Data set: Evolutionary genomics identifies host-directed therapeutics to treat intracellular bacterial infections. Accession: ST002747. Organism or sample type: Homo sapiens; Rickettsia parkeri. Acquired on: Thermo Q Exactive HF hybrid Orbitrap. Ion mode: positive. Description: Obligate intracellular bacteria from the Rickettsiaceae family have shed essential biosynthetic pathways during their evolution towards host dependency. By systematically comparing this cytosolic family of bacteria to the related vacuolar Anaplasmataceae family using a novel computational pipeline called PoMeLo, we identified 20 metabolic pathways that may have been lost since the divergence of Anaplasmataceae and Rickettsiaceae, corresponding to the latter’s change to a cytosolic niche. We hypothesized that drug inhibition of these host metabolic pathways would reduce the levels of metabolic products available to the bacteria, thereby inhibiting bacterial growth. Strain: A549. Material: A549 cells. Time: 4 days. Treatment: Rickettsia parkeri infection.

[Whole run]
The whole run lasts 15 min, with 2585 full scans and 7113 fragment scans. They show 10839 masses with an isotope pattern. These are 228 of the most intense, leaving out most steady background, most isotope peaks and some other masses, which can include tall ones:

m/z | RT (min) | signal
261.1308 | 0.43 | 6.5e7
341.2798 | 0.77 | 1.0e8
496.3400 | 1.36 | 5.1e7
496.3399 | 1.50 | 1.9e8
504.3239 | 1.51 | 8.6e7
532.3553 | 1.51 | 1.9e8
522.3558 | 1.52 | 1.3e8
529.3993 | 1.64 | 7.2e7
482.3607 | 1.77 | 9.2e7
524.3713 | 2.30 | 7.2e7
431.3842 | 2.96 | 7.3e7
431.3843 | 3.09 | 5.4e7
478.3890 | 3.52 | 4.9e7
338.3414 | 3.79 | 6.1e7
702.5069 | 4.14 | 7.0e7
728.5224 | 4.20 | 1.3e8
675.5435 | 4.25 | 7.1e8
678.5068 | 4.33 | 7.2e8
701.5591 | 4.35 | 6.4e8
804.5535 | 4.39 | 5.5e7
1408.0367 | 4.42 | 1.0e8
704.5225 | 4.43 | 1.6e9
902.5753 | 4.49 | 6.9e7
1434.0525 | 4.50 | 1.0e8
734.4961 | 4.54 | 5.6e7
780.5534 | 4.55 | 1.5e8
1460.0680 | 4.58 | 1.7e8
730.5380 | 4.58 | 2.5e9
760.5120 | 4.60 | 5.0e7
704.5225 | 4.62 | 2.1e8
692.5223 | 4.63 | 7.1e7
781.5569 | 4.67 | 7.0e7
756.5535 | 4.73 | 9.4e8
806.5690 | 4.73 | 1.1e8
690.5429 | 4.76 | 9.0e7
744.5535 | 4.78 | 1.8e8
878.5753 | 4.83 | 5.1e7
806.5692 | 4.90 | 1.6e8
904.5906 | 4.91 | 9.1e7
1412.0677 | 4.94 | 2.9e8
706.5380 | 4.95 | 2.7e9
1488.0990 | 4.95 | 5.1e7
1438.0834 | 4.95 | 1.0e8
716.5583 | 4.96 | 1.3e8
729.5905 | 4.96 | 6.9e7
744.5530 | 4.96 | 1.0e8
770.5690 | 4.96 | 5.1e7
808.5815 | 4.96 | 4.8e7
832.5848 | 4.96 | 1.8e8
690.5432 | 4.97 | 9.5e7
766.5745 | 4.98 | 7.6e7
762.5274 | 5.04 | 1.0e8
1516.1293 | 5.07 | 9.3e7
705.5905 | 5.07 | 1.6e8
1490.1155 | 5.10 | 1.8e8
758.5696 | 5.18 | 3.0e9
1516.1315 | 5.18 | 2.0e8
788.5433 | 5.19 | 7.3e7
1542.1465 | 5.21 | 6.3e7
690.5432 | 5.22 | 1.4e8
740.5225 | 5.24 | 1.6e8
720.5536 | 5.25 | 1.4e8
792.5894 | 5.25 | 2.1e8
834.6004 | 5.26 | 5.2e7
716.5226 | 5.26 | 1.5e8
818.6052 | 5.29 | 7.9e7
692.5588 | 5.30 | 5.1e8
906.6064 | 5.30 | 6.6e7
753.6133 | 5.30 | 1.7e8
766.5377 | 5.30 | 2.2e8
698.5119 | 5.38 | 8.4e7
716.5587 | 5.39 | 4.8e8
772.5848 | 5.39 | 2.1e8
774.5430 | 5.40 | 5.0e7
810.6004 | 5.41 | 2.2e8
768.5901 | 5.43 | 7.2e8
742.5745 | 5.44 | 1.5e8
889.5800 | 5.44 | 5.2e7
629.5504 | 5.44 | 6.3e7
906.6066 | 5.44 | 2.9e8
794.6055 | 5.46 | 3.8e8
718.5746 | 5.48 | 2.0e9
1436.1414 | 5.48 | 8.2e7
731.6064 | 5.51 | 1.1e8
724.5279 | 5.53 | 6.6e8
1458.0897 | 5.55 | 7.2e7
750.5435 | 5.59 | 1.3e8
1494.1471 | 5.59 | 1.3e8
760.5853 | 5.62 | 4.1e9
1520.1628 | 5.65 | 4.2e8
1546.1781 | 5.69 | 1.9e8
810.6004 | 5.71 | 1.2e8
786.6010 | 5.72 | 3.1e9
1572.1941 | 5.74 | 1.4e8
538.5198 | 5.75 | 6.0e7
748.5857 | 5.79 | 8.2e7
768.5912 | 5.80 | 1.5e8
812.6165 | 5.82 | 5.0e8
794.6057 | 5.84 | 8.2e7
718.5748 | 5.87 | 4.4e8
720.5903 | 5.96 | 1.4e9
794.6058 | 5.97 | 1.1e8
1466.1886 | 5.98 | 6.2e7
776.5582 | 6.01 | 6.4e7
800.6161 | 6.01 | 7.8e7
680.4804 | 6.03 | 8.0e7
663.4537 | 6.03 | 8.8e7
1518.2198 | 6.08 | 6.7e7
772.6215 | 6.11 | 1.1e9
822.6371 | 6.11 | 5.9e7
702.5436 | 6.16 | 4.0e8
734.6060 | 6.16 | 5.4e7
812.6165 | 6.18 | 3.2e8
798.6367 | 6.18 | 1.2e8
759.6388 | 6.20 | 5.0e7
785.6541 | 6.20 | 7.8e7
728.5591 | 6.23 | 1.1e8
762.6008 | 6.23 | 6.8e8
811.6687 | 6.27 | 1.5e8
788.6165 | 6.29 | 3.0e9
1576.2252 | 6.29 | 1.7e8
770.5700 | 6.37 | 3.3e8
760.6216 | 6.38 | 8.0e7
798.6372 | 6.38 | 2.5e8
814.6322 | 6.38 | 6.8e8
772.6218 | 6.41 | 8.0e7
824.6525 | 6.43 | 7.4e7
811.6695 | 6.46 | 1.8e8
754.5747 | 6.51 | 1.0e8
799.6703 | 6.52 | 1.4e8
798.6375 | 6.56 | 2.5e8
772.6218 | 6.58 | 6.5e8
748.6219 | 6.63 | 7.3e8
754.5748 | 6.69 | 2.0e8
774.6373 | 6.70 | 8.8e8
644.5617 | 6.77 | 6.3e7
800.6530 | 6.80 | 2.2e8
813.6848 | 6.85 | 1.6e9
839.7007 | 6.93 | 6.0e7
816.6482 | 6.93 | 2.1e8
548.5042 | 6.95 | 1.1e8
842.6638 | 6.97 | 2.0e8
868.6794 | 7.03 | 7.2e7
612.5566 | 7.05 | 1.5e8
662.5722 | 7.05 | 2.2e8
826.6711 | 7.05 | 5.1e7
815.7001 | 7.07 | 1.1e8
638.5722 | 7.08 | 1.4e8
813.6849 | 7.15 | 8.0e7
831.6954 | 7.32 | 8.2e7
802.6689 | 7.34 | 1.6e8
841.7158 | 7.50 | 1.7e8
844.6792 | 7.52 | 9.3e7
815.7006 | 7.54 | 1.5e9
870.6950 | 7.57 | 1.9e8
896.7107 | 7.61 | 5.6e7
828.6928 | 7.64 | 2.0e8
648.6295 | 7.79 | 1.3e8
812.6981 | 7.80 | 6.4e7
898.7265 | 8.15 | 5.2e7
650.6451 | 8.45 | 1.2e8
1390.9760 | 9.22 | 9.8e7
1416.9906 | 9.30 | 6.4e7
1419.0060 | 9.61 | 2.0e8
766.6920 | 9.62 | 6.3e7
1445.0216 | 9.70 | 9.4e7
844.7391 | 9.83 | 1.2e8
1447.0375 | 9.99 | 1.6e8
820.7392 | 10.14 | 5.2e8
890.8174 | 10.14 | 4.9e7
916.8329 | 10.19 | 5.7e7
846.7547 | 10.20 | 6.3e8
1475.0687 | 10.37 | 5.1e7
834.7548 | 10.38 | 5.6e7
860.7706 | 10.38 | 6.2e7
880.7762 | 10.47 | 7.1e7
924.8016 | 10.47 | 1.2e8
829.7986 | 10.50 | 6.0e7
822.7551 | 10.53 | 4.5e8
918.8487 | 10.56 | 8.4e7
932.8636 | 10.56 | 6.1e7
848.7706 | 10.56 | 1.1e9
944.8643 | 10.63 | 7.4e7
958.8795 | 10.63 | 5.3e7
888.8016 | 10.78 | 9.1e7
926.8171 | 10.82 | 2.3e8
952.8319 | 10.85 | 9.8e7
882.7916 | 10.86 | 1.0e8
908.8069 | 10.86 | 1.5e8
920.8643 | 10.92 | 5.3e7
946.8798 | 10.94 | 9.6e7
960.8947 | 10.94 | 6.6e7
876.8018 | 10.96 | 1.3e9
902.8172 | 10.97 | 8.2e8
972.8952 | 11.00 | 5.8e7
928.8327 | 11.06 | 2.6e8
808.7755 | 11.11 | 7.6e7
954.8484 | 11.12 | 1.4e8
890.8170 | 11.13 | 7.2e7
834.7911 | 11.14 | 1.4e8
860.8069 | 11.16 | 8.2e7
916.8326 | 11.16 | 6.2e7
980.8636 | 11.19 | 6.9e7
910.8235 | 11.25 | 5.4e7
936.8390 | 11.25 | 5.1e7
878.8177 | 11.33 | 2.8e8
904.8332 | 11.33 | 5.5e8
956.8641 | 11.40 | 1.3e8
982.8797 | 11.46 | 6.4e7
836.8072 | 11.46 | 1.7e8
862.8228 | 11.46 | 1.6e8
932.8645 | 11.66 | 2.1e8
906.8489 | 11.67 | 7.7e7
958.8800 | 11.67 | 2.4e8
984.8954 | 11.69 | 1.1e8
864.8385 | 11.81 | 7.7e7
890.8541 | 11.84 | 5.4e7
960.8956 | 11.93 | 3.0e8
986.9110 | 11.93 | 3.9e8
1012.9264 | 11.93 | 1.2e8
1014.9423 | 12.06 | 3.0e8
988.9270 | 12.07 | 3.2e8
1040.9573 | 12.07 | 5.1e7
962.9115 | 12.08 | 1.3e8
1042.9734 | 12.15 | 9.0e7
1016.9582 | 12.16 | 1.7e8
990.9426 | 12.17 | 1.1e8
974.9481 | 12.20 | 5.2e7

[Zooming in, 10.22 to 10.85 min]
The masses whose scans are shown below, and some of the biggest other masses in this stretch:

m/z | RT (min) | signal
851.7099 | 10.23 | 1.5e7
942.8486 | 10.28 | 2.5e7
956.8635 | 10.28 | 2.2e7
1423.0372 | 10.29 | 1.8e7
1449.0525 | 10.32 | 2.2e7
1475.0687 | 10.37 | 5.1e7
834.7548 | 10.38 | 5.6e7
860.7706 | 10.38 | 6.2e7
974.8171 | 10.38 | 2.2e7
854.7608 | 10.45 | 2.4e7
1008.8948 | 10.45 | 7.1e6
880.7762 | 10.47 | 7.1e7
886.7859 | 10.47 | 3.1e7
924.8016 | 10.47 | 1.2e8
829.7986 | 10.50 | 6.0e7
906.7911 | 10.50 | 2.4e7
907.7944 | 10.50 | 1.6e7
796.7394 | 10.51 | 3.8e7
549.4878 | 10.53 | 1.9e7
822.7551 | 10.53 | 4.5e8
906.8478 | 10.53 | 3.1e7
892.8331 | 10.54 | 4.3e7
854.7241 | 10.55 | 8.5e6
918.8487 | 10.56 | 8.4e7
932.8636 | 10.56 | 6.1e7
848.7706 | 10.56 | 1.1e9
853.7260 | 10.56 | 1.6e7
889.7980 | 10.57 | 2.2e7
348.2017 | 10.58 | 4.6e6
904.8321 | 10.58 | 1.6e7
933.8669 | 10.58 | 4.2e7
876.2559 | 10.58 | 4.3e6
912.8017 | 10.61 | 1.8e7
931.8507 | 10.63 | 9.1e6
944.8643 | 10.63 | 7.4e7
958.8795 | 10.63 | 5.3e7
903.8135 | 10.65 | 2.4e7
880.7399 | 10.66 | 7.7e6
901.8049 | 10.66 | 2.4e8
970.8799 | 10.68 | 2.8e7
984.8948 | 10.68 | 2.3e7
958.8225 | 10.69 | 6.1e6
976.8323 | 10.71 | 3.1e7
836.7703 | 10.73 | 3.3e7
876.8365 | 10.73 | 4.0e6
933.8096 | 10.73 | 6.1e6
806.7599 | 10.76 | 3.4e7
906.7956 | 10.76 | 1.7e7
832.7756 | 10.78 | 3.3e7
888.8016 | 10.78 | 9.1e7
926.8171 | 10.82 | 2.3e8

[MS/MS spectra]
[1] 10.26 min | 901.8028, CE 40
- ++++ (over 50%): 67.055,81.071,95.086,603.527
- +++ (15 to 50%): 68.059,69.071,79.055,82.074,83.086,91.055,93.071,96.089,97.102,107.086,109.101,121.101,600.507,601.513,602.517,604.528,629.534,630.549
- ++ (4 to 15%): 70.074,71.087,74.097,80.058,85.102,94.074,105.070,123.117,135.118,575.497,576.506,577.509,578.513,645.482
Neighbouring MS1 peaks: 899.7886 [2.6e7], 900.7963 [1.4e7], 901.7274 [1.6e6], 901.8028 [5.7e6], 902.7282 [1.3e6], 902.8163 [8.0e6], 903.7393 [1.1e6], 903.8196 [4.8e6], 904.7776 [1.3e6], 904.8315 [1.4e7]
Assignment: Tentative composition C57H106NO6+. The selected precursor is its M+1 isotope peak. Confidence 0.69.

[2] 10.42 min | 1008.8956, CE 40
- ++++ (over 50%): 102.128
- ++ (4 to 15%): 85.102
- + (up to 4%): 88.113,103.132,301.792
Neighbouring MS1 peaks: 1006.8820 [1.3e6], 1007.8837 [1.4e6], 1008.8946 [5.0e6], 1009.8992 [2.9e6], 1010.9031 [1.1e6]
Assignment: Ion formula C65H118NO6+; adduct and structure open. Confidence 0.95. Class: Glycerolipids.
Peak assignments: 85.102: C6H13+

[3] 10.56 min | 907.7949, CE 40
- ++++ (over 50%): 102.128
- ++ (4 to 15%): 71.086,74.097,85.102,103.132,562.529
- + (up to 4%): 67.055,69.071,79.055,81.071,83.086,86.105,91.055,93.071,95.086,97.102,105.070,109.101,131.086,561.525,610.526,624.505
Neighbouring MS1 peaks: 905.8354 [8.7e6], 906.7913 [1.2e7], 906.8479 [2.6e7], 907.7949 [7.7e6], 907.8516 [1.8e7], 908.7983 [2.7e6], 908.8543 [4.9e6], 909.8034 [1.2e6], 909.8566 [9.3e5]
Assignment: Tentative composition C59H104NO5+. The selected precursor is its M+1 isotope peak. Confidence 0.72. The spectrum may be mixed.

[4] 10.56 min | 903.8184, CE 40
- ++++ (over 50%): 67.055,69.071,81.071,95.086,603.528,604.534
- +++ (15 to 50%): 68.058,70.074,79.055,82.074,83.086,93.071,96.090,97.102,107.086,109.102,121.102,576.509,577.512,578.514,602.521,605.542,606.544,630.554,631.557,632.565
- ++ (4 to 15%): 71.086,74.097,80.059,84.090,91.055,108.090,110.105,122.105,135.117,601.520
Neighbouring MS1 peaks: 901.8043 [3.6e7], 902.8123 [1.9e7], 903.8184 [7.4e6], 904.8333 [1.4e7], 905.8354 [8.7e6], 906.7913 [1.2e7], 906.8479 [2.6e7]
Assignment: Low-mass fragments fit 135.117 C10H15+, 121.102 C9H13+, 109.102 C8H13+, 107.086 C8H11+, 97.102 C7H13+, 95.086 C7H11+, 93.071 C7H9+, 91.055 C7H7+, 83.086 C6H11+, 81.071 C6H9+, 79.055 C6H7+, 74.097 C4H12N+, 71.086 C5H11+, 69.071 C5H9+, 67.055 C5H7+.

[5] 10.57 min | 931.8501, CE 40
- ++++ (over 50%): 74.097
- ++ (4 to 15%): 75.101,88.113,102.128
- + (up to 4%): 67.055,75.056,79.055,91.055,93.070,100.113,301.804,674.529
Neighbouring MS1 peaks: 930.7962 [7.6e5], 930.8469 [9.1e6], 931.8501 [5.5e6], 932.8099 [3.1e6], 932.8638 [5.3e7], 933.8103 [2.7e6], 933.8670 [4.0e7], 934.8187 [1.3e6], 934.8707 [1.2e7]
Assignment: Ion formula C59H112NO6+; adduct and structure open. Confidence 0.94. Class: Glycerolipids. The selected precursor is its M+1 isotope peak.

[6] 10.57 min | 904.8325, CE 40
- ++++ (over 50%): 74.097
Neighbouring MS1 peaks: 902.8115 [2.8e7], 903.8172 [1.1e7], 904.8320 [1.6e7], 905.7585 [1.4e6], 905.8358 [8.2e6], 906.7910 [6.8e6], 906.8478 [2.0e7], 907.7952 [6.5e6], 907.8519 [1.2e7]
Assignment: Ion formula C57H110NO6+; adduct and structure open. A better scan would help confirm this. Confidence 0.93.

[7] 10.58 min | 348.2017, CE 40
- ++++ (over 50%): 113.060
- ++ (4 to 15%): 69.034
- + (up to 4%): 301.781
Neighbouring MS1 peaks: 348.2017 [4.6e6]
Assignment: Tentatively Tetraethylene glycol dimethacrylate, C=C(C)C(=O)OCCOCCOCCOCCOC(=O)C(=C)C or a related isomer (C16H26O7, [M+NH4]+). Confidence 0.51. Class: Carboxylic acids and derivatives.
Possible structures for C16H26O7 [M+NH4]+ (probability): Tetraethylene glycol dimethacrylate, C=C(C)C(=O)OCCOCCOCCOCCOC(=O)C(=C)C, p=0.33; C=C(C)C(=O)OCCOCC(OCC)OCCOC(=O)C(=C)C, p=0.04; something else, p=0.63
Peak assignments: 69.034: C4H5O+; 113.060: C6H9O2+

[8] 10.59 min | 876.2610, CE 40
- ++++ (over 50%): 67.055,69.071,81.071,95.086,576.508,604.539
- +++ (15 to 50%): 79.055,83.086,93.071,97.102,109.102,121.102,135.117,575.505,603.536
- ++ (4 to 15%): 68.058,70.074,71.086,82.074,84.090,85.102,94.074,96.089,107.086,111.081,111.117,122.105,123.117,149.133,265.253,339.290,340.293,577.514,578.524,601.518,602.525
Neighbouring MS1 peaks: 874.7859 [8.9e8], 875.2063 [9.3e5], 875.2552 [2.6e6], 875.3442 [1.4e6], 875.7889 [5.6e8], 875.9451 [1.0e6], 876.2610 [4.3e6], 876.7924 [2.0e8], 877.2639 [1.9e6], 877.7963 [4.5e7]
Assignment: Low-mass fragments fit 149.133 C11H17+, 123.117 C9H15+, 121.102 C9H13+, 111.081 C7H11O+, 109.102 C8H13+, 107.086 C8H11+, 97.102 C7H13+, 95.086 C7H11+, 93.071 C7H9+, 85.102 C6H13+, 83.086 C6H11+, 81.071 C6H9+, 79.055 C6H7+, 71.086 C5H11+, 69.071 C5H9+, 67.055 C5H7+. The spectrum may be mixed.

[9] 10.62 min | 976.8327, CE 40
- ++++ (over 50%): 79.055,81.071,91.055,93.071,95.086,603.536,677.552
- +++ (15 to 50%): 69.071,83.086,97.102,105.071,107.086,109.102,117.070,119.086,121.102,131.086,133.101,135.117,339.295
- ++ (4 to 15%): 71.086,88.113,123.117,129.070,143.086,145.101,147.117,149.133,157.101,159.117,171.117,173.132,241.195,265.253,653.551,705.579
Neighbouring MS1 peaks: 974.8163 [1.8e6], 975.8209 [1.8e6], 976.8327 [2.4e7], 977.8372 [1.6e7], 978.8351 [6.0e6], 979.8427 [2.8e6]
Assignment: Ion formula C63H110NO6+; adduct and structure open. Confidence 0.99. Class: Glycerolipids.
Peak assignments: 69.071: C5H9+; 71.086: C5H11+; 79.055: C6H7+; 81.071: C6H9+; 83.086: C6H11+; 91.055: C7H7+; 93.071: C7H9+; 95.086: C7H11+; 97.102: C7H13+; 105.071: C8H9+; 107.086: C8H11+; 109.102: C8H13+; 117.070: C9H9+; 119.086: C9H11+; 121.102: C9H13+; 123.117: C9H15+; 129.070: C10H9+; 131.086: C10H11+; 133.101: C10H13+; 135.117: C10H15+; 143.086: C11H11+; 145.101: C11H13+; 147.117: C11H15+; 149.133: C11H17+; 157.101: C12H13+; 159.117: C12H15+; 171.117: C13H15+; 339.295: C24H37N+•

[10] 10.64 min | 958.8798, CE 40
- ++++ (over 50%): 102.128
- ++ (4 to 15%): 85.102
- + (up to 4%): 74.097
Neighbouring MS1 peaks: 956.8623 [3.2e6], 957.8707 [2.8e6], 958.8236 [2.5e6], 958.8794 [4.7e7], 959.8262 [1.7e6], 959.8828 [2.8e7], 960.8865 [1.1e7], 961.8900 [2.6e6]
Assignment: Tentative composition C61H116NO6+. Confidence 0.88. Class: Glycerolipids.
Peak assignments: 85.102: C6H13+

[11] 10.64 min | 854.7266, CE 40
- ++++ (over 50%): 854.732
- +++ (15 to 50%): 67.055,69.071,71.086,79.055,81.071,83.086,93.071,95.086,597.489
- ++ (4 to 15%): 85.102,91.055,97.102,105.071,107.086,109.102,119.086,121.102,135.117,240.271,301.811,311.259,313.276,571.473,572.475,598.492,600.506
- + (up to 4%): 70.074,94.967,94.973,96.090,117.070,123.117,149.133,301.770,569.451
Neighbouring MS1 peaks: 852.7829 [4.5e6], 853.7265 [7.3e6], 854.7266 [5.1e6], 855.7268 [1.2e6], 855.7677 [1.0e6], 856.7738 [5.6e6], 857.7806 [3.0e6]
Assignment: Tentative composition C53H98NaO6+.

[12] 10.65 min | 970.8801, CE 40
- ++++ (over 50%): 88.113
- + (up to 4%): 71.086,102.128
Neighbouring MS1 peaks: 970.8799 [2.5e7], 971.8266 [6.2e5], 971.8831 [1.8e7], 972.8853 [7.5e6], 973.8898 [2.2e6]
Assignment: Tentative composition C62H116NO6+. Confidence 0.89. Class: Glycerolipids.

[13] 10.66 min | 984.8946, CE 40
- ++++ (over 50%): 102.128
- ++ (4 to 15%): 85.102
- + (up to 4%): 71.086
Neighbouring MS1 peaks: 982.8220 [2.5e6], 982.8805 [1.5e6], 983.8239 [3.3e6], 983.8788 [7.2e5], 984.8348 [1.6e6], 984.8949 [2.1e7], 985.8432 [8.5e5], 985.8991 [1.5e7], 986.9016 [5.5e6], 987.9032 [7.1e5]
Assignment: Tentative composition C63H118NO6+. Confidence 0.83.
Peak assignments: 85.102: C6H13+; 102.128: C6H16N+

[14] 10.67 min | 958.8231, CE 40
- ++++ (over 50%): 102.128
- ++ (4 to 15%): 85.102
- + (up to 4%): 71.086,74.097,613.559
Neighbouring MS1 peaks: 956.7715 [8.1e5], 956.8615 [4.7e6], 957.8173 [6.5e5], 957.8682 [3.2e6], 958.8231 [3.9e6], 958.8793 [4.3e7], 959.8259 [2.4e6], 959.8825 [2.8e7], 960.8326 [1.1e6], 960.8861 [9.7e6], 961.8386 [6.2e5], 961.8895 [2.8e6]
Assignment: Tentative composition C63H108NO5+. This ion alone may not settle the call. Confidence 0.68. The spectrum may be mixed.
Peak assignments: 85.102: C6H13+; 102.128: C6H16N+

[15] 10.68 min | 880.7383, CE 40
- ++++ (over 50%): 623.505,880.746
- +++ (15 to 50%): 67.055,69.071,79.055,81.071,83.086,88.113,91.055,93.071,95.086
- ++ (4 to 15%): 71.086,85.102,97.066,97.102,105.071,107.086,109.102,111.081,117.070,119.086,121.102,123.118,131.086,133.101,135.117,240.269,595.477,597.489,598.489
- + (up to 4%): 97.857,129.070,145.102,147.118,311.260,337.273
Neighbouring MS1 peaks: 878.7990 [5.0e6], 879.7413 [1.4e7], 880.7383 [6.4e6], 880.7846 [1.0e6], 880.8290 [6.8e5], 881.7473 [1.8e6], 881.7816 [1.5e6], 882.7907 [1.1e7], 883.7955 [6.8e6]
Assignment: Low-mass fragments fit 135.117 C10H15+, 131.086 C10H11+, 123.118 C9H15+, 121.102 C9H13+, 119.086 C9H11+, 117.070 C9H9+, 111.081 C7H11O+, 109.102 C8H13+, 107.086 C8H11+, 105.071 C8H9+, 97.102 C7H13+, 97.066 C6H9O+, 95.086 C7H11+, 93.071 C7H9+, 91.055 C7H7+, 88.113 C5H14N+, 85.102 C6H13+, 83.086 C6H11+, 81.071 C6H9+, 79.055 C6H7+, 71.086 C5H11+, 69.071 C5H9+, 67.055 C5H7+. Commonly read as 91.055 (benzyl or tropylium), though other structures fit.

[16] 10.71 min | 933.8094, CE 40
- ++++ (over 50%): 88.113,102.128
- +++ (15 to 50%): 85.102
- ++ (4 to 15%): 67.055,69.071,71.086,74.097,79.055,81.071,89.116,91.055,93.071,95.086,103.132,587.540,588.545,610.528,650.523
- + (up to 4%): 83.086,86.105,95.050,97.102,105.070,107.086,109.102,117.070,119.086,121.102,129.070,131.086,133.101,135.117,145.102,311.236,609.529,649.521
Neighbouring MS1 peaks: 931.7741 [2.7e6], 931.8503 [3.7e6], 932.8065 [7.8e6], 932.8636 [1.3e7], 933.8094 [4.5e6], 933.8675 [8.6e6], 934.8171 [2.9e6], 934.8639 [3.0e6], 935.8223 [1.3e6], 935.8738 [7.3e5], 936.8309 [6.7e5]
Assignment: Tentative composition C61H106NO5+. The selected precursor is its M+1 isotope peak. Confidence 0.69. The spectrum may be mixed.

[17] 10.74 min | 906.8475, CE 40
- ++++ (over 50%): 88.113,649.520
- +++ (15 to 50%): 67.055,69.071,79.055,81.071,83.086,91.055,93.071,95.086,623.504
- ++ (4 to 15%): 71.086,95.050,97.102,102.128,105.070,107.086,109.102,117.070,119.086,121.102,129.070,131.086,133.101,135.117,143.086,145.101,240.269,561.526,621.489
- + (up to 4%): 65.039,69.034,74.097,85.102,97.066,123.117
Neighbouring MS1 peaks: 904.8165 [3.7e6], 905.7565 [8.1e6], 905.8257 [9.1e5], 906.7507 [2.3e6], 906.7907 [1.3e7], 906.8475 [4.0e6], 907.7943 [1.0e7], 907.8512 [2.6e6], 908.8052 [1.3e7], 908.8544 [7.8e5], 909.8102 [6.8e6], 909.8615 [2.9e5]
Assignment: Tentative composition C57H112NO6+. A better scan would help confirm this. Confidence 0.83. The spectrum may be mixed.
Peak assignments: 67.055: C5H7+; 69.071: C5H9+; 71.086: C5H11+; 79.055: C6H7+; 81.071: C6H9+; 83.086: C6H11+; 91.055: C7H7+; 93.071: C7H9+; 95.050: C6H7O+; 95.086: C7H11+; 97.102: C7H13+; 105.070: C8H9+; 107.086: C8H11+; 109.102: C8H13+; 117.070: C9H9+; 119.086: C9H11+; 121.102: C9H13+; 129.070: C10H9+; 131.086: C10H11+; 133.101: C10H13+; 135.117: C10H15+; 143.086: C11H11+; 145.101: C11H13+; 561.526: C37H69O3+

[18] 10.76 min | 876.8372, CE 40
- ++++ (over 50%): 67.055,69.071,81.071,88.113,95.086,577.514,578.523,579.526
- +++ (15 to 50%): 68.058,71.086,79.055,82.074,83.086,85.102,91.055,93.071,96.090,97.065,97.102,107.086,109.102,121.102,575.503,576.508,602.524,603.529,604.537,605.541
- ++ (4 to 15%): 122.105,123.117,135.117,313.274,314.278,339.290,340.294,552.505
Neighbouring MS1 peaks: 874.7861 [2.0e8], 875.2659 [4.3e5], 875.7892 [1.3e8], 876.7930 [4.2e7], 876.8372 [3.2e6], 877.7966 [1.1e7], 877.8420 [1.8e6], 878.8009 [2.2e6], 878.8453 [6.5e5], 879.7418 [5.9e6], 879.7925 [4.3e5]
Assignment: Tentative composition C56H110NO5+. This ion alone may not settle the call. Confidence 0.55. The spectrum may be mixed.
Peak assignments: 67.055: C5H7+; 69.071: C5H9+; 71.086: C5H11+; 79.055: C6H7+; 81.071: C6H9+; 83.086: C6H11+; 85.102: C6H13+; 88.113: C5H14N+; 91.055: C7H7+; 93.071: C7H9+; 95.086: C7H11+; 97.065: C6H9O+; 97.102: C7H13+; 107.086: C8H11+; 109.102: C8H13+; 121.102: C9H13+; 123.117: C9H15+; 135.117: C10H15+; 605.541: C38H71NO4+•

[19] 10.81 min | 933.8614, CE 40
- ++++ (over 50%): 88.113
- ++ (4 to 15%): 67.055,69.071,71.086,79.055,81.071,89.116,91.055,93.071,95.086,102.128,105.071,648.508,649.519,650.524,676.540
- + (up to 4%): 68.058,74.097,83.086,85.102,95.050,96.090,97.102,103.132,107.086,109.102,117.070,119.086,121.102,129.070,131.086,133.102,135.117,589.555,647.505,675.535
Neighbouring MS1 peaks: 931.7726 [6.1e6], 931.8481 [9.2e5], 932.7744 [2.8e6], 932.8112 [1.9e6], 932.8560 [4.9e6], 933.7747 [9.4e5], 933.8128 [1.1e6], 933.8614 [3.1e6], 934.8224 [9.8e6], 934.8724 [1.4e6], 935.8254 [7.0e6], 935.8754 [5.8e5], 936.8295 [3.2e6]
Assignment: Low-mass fragments fit 102.128 C6H16N+, 95.086 C7H11+, 93.071 C7H9+, 91.055 C7H7+, 88.113 C5H14N+, 81.071 C6H9+, 79.055 C6H7+, 69.071 C5H9+, 67.055 C5H7+.

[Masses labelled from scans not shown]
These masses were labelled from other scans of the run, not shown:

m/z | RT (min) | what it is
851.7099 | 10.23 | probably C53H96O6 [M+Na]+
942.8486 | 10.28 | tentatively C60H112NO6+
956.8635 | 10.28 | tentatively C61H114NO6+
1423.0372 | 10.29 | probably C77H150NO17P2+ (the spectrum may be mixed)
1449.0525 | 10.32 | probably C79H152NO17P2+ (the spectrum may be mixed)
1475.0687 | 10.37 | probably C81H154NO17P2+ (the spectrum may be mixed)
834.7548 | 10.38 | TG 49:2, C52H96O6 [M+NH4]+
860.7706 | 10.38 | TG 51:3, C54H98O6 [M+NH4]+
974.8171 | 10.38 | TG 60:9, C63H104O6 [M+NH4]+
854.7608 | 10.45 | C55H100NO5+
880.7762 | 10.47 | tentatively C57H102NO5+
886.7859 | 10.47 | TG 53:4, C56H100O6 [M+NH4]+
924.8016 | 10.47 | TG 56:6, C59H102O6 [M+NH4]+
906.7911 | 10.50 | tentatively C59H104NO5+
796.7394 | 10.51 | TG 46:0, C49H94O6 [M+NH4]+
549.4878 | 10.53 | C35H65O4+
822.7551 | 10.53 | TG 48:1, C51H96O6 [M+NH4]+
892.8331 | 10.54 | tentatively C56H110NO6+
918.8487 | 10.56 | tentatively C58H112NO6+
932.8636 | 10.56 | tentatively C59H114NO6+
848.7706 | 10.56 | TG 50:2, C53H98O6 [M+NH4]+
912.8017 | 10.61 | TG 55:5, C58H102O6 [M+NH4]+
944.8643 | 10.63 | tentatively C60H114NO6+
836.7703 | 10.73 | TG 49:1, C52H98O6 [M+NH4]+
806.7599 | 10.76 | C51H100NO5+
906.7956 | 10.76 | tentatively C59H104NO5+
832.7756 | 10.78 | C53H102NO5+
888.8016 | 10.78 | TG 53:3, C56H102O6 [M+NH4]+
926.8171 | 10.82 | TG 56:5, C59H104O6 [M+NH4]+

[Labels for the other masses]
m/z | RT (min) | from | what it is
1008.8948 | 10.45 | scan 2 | C65H118NO6+
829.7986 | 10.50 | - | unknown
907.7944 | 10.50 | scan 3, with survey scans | probably an isotope peak of 906.7911
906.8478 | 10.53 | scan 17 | tentatively C57H112NO6+ (the spectrum may be mixed)
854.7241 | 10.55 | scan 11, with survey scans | probably an isotope peak of 853.7260
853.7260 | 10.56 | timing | probably [M+Na]+ of the molecule that gives 848.7706 (TG 50:2)
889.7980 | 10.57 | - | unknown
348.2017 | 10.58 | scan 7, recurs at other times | tentatively Tetraethylene glycol dimethacrylate or an isomer, C16H26O7 [M+NH4]+, usually a lab contaminant (perhaps background, or a peak's tail)
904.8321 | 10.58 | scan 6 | probably C57H110NO6+
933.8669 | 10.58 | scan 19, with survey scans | probably an isotope peak of 932.8636
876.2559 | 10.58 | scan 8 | unknown
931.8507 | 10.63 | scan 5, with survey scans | probably an isotope peak of 930.8474
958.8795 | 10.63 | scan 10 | tentatively C61H116NO6+
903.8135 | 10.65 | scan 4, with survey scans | probably an isotope peak of 900.8016
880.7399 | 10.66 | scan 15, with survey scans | probably an isotope peak of 879.7417
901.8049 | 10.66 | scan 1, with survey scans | probably an isotope peak of 900.8016
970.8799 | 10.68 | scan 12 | tentatively C62H116NO6+
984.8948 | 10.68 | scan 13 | tentatively C63H118NO6+
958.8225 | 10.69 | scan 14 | tentatively C63H108NO5+ (the spectrum may be mixed)
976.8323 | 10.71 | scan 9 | C63H110NO6+
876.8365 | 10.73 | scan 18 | tentatively C56H110NO5+ (the spectrum may be mixed)
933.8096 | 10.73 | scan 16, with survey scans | probably an isotope peak of 932.8068

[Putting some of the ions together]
- At 10.56 min, 2 masses probably come from one molecule, TG 50:2 (C53H98O6): 848.7706 [M+NH4]+ and 853.7260 [M+Na]+.